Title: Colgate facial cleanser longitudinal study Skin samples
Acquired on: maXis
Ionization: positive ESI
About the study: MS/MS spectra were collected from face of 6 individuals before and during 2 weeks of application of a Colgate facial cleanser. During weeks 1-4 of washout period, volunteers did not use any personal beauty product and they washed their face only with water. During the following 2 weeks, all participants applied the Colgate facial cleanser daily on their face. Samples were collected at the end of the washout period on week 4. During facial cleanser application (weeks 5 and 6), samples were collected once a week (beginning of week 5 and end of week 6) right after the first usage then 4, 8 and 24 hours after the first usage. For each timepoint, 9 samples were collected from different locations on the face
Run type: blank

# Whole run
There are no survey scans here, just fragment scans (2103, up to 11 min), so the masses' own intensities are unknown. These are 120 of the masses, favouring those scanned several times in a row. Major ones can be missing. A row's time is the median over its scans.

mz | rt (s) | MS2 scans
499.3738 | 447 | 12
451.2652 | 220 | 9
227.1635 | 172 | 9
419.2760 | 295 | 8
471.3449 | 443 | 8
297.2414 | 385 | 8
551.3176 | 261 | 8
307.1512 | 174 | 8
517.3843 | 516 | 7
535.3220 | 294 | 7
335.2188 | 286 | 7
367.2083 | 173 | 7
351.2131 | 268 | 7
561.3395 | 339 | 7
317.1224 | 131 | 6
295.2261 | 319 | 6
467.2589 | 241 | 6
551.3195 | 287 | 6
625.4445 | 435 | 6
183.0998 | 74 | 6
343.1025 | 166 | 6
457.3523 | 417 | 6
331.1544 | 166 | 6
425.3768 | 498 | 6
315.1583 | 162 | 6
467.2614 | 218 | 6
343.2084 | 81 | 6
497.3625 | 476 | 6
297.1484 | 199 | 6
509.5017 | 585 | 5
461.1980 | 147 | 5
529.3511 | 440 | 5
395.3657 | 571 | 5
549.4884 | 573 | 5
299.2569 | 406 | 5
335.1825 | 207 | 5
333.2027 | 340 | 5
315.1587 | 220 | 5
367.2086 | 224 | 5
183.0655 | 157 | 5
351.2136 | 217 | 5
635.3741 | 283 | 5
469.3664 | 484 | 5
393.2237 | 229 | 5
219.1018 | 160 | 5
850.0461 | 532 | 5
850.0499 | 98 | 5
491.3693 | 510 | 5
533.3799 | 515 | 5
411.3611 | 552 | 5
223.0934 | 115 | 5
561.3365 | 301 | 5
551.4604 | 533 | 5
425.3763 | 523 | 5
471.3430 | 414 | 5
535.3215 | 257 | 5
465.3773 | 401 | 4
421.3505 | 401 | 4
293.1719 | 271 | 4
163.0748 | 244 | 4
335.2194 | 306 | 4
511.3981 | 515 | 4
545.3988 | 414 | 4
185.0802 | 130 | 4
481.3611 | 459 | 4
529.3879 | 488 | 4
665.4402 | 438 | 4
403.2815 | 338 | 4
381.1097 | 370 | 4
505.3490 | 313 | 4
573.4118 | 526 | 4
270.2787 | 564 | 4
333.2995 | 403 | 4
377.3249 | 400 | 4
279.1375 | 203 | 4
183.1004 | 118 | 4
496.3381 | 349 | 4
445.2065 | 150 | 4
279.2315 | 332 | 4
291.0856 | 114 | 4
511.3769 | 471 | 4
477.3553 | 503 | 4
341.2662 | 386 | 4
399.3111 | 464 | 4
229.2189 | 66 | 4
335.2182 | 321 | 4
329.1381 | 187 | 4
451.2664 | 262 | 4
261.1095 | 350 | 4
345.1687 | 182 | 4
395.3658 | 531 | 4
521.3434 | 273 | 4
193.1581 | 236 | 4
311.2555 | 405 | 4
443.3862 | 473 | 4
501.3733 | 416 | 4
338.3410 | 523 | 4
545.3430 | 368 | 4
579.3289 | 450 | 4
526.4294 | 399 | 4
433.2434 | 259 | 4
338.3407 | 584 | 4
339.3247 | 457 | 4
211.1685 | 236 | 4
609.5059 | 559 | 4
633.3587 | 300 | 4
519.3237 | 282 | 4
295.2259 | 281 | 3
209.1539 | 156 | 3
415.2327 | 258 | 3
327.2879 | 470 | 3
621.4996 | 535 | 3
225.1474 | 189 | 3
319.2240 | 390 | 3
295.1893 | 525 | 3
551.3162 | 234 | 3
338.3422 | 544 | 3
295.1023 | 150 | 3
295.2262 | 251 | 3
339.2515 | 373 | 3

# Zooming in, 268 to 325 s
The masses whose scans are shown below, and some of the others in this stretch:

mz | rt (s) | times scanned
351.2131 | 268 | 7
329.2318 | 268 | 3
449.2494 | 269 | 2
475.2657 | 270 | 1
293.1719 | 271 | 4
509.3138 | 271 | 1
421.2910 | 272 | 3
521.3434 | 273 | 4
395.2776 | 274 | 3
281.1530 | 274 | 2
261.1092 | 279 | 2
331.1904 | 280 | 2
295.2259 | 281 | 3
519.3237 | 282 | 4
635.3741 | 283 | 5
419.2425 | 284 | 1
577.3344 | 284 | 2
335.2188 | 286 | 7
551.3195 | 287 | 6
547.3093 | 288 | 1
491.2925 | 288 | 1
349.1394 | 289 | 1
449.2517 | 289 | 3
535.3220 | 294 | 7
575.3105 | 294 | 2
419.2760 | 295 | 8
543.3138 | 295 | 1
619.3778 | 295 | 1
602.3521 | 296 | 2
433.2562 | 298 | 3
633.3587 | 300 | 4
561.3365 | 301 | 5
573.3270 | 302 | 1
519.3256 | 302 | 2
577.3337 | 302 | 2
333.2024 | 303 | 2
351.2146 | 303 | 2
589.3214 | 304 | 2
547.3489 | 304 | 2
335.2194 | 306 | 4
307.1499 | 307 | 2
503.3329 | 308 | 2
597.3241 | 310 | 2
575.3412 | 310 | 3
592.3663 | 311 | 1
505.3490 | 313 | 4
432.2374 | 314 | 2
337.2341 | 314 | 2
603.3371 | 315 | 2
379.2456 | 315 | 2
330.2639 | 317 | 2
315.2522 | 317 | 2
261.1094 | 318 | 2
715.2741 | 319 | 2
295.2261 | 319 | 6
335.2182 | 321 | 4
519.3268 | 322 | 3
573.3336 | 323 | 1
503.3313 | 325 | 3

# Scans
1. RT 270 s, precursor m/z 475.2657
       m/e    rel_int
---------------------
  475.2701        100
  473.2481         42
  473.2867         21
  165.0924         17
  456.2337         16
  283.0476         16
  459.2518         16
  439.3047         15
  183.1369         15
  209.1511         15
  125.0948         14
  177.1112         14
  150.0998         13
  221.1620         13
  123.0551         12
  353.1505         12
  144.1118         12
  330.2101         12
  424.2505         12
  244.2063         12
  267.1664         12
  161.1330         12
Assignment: Fragments with one fitting formula: 161.1330 C12H17+, 144.1118 C6H14N3O+.

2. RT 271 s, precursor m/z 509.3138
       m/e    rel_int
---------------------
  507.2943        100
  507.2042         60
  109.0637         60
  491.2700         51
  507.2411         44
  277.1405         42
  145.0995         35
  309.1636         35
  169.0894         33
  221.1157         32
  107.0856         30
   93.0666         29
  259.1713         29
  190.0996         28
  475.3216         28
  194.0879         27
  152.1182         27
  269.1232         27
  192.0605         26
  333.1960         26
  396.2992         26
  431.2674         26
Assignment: Mass differences fit C6H6 to 431.2674. Fragments with one fitting formula: 107.0856 C8H11+.

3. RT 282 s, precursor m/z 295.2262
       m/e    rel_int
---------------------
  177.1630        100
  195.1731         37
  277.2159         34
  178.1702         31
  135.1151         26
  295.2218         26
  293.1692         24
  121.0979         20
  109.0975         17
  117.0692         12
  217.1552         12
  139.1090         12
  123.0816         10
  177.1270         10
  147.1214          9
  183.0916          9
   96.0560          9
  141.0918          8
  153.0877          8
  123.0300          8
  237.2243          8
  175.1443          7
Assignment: Composition C18H31O3+; not identified further. Confidence 0.98.
Fragment ions:
  277.2159: C18H29O2+
  195.1731: C13H23O+
  177.1630: C13H21+
  177.1270: C12H17O+
  141.0918: C8H13O2+
  117.0692: C9H9+

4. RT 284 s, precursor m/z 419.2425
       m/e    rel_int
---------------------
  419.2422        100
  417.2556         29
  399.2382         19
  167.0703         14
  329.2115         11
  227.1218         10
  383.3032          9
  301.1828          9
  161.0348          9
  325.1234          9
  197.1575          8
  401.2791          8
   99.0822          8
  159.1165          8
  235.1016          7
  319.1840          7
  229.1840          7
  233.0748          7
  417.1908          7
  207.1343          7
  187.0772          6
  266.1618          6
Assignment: Mass differences fit HF to 399.2382. Fragments with one fitting formula: 159.1165 C12H15+.

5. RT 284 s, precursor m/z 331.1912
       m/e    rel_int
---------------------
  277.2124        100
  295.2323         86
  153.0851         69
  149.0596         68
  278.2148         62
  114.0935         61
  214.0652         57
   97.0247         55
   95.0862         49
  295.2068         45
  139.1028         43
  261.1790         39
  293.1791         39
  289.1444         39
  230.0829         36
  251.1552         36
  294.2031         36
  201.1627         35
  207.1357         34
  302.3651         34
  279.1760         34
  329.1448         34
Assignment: Ion formula probably C20H27O4+. Another ion of the same compound would help confirm this. Some main peaks are unassigned, so the spectrum may be mixed.

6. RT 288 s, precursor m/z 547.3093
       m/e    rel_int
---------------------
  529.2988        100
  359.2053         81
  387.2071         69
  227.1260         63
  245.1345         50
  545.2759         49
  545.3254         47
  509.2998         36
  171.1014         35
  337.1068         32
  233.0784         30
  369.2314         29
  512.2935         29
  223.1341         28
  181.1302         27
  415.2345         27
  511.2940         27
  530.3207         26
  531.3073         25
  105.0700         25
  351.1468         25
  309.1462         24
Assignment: Mass differences fit H2O to 529.2988. Fragments with one fitting formula: 105.0700 C8H9+.

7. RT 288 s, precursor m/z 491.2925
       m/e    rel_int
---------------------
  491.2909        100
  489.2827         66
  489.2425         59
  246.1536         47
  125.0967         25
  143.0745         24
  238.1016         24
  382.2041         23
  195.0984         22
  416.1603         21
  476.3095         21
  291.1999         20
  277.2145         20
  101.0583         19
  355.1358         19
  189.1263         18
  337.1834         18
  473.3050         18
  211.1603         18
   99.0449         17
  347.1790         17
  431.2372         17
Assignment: Fragments with one fitting formula: 125.0967 C8H13O+, 99.0449 C5H7O2+.

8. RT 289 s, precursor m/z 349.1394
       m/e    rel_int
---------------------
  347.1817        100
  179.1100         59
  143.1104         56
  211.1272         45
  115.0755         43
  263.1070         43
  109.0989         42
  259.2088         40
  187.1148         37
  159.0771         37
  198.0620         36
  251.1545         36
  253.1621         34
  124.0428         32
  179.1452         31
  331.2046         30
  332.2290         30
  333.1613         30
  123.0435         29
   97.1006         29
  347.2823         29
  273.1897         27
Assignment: Fragments with one fitting formula: 97.1006 C7H13+.

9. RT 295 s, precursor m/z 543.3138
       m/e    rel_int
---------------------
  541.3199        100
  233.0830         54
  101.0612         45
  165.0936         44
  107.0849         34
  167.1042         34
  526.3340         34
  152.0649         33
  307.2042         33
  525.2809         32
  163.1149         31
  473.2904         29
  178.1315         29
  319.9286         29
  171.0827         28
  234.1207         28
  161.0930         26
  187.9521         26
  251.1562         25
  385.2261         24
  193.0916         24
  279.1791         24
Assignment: Unassigned.

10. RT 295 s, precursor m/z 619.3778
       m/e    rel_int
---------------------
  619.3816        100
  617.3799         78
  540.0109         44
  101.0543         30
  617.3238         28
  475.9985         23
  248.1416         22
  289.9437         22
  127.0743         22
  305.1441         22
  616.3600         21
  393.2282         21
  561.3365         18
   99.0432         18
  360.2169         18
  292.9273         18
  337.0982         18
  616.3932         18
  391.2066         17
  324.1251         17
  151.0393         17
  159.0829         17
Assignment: Unassigned.

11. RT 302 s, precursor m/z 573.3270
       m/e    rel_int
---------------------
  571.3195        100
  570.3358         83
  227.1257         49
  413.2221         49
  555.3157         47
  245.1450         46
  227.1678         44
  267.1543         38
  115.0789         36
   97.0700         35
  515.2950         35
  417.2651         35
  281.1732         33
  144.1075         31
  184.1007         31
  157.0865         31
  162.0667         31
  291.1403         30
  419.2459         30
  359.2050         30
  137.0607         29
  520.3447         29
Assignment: Mass differences fit H2O to 555.3157. Fragments with one fitting formula: 137.0607 C8H9O2+.

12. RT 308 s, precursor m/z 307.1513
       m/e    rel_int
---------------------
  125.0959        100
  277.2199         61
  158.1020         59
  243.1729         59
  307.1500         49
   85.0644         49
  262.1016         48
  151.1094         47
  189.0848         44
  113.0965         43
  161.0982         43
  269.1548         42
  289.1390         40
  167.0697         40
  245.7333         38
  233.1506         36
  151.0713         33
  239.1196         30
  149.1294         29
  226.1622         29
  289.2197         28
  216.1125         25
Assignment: Ion formula probably C15H24NaO5+.

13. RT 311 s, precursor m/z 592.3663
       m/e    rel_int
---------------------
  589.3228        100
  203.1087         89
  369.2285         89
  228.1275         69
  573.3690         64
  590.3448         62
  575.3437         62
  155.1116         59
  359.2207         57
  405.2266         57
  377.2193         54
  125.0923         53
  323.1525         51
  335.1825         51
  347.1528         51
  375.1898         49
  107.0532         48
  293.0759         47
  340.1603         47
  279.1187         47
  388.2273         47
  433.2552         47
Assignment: Composition C29H54NO11+; not identified further. A better scan would help confirm this.

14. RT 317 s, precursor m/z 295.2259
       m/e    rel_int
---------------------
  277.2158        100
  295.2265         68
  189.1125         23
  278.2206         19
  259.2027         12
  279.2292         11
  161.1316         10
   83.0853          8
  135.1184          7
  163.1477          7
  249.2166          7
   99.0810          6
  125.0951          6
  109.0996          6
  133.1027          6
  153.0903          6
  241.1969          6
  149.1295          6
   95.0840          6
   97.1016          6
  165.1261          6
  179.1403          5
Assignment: Composition C18H31O3+; not identified further. Confidence 1.00.
Fragment ions:
  295.2265: C18H31O3+ precursor
  277.2158: C18H29O2+
  165.1261: C11H17O+
  163.1477: C12H19+
  161.1316: C12H17+
  153.0903: C9H13O2+
  125.0951: C8H13O+
  99.0810: C6H11O+
  97.1016: C7H13+
  83.0853: C6H11+

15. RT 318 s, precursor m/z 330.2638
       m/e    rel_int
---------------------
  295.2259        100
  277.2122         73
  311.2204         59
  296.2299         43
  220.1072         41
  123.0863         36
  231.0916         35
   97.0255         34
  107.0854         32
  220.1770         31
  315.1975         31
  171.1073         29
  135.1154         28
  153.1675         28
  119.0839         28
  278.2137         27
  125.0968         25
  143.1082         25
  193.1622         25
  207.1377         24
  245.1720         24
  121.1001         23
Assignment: Composition C18H36NO4+; not identified further. Some main peaks are unassigned, so the spectrum may be mixed.

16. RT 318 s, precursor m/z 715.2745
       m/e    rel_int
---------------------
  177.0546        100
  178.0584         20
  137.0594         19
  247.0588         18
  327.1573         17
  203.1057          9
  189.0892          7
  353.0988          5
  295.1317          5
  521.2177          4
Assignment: [M+H]+ of C40H42O12, probably COc1cc(C=CC(=O)OCC(Cc2ccc(O)c(OC)c2)C(COC(=O)C=Cc2ccc(O)c(OC)c2)Cc2ccc(O)c(OC)c2)ccc1O. Confidence 0.72. Class: Dibenzylbutane lignans.
Structure candidates for C40H42O12 [M+H]+, most likely first:
  COc1cc(C=CC(=O)OCC(Cc2ccc(O)c(OC)c2)C(COC(=O)C=Cc2ccc(O)c(OC)c2)Cc2ccc(O)c(OC)c2)ccc1O, p=72%
  COc1ccc(C=CC(=O)OCC(Cc2ccc(O)c(OC)c2)C(COC(=O)C=Cc2ccc(O)c(OC)c2)Cc2ccc(O)c(OC)c2)cc1O, p=4%
  something else, p=24%
Fragment ions:
  521.2177: C30H33O8+
  353.0988: C20H17O6+
  327.1573: C20H23O4+
  295.1317: C19H19O3+
  247.0588: C13H11O5+
  203.1057: C13H15O2+
  189.0892: C12H13O2+
  177.0546: C10H9O3+ feruloyl acylium
  137.0594: C8H9O2+ from *Cc1ccc(O)c(OC)c1

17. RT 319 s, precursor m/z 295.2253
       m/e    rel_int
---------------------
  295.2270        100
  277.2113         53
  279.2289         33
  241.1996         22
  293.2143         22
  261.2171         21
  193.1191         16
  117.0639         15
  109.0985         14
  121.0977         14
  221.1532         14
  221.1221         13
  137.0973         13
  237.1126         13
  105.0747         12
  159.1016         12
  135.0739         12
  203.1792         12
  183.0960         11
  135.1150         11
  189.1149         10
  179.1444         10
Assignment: Ion formula probably C18H31O3+.

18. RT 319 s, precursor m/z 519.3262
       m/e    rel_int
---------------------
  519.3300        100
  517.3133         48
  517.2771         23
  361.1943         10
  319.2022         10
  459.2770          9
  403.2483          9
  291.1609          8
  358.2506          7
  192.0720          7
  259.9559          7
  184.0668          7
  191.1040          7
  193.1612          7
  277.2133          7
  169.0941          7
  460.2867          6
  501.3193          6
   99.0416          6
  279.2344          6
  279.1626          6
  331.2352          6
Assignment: Ion formula probably C26H49NO7P+. The selected precursor is its M+1 isotope peak.

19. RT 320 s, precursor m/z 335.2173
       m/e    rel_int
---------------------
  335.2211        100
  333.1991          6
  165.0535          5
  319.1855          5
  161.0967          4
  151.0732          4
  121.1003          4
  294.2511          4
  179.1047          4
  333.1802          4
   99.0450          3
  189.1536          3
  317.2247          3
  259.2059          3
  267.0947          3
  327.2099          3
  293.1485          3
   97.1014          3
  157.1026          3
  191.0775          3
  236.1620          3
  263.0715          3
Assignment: Ion formula probably C18H32NaO4+. A better scan would help confirm this.

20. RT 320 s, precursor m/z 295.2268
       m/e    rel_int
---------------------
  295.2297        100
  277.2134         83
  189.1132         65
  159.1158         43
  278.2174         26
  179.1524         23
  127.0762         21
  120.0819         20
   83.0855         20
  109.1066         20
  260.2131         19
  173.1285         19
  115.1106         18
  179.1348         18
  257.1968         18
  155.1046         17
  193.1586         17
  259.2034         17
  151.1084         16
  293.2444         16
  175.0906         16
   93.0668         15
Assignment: Fragments with one fitting formula: 127.0762 C7H11O2+, 83.0855 C6H11+.

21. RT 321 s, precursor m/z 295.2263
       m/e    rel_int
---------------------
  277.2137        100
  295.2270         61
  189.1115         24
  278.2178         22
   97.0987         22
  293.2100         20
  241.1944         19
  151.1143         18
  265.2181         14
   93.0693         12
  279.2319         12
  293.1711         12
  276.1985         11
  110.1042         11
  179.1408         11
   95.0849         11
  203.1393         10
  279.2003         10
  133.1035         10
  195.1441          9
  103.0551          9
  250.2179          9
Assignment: Composition C18H31O3+; not identified further.

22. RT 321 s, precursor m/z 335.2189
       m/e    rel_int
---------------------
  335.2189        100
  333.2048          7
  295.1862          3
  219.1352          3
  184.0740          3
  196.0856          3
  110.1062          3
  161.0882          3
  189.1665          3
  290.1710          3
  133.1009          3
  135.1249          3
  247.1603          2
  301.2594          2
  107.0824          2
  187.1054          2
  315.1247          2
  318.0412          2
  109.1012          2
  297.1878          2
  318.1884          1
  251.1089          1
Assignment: Fragments with one fitting formula: 133.1009 C10H13+, 109.1012 C8H13+.

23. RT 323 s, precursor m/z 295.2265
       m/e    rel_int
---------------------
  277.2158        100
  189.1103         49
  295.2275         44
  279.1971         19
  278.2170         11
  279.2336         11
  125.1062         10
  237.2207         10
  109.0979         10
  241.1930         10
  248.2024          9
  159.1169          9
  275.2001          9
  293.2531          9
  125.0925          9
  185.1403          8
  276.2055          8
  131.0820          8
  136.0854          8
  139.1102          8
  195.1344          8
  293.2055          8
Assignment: Composition C18H31O3+; not identified further. Confidence 0.99.
Fragment ions:
  295.2275: C18H31O3+ precursor
  279.1971: C17H27O3+
  277.2158: C18H29O2+
  241.1930: C18H25+
  237.2207: C16H29O+
  159.1169: C12H15+

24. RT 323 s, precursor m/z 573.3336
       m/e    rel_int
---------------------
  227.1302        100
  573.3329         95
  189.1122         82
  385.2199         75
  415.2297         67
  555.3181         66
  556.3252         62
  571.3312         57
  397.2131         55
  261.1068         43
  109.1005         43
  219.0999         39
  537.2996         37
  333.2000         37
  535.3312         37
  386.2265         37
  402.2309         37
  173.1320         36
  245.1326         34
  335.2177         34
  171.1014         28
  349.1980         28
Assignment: Fragments with one fitting formula: 173.1320 C13H17+.

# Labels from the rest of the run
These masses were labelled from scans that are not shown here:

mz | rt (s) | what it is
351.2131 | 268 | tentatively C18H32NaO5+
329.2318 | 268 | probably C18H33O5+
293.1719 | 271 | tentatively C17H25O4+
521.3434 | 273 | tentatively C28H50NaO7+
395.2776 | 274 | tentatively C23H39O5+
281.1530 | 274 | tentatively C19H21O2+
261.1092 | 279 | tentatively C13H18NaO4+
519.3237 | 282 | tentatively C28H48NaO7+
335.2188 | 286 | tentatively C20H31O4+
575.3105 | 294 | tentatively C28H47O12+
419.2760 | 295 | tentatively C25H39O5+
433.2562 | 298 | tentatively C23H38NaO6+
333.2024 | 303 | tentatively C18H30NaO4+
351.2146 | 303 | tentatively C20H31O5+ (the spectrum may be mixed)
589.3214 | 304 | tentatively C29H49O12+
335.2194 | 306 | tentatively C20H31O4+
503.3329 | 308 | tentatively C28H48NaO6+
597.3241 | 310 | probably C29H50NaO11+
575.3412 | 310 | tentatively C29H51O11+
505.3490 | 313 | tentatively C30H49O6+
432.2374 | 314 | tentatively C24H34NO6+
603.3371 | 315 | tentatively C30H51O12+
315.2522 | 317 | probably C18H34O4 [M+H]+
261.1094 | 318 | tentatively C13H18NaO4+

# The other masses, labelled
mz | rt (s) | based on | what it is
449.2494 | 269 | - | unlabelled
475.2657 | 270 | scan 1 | unlabelled
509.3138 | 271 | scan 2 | unlabelled
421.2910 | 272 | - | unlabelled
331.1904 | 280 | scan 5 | tentatively C20H27O4+ (the spectrum may be mixed)
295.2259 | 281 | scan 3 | C18H31O3+
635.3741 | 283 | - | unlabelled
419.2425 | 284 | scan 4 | unlabelled
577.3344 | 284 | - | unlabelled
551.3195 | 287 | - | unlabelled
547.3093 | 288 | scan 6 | unlabelled
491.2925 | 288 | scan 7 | unlabelled
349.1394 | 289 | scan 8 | unlabelled
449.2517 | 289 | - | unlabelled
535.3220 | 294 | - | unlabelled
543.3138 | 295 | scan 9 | unlabelled
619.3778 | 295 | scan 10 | unlabelled
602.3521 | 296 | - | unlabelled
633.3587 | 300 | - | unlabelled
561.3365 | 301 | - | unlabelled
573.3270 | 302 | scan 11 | unlabelled
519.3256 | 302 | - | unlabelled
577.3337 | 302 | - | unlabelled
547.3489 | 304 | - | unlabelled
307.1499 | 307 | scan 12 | tentatively C15H24NaO5+
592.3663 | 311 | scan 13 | probably C29H54NO11+
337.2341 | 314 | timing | probably [M+Na]+ of the molecule that gives 315.2522 (C18H34O4)
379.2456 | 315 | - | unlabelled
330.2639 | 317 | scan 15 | probably C18H36NO4+ (the spectrum may be mixed)
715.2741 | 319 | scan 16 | likely COc1cc(C=CC(=O)OCC(Cc2ccc(O)c(OC)c2)C(COC(=O)C=Cc2ccc(O)c(OC)c2)Cc2ccc(O)c(OC)c2)ccc1O, C40H42O12 [M+H]+
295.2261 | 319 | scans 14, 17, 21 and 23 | C18H31O3+
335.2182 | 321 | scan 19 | tentatively C18H32NaO4+
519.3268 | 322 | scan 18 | perhaps an isotope peak of C26H49NO7P+
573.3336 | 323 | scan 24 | unlabelled
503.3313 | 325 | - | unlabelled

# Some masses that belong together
- At 317 s, 2 masses probably come from one molecule, C18H34O4: 315.2522 [M+H]+ and 337.2341 [M+Na]+.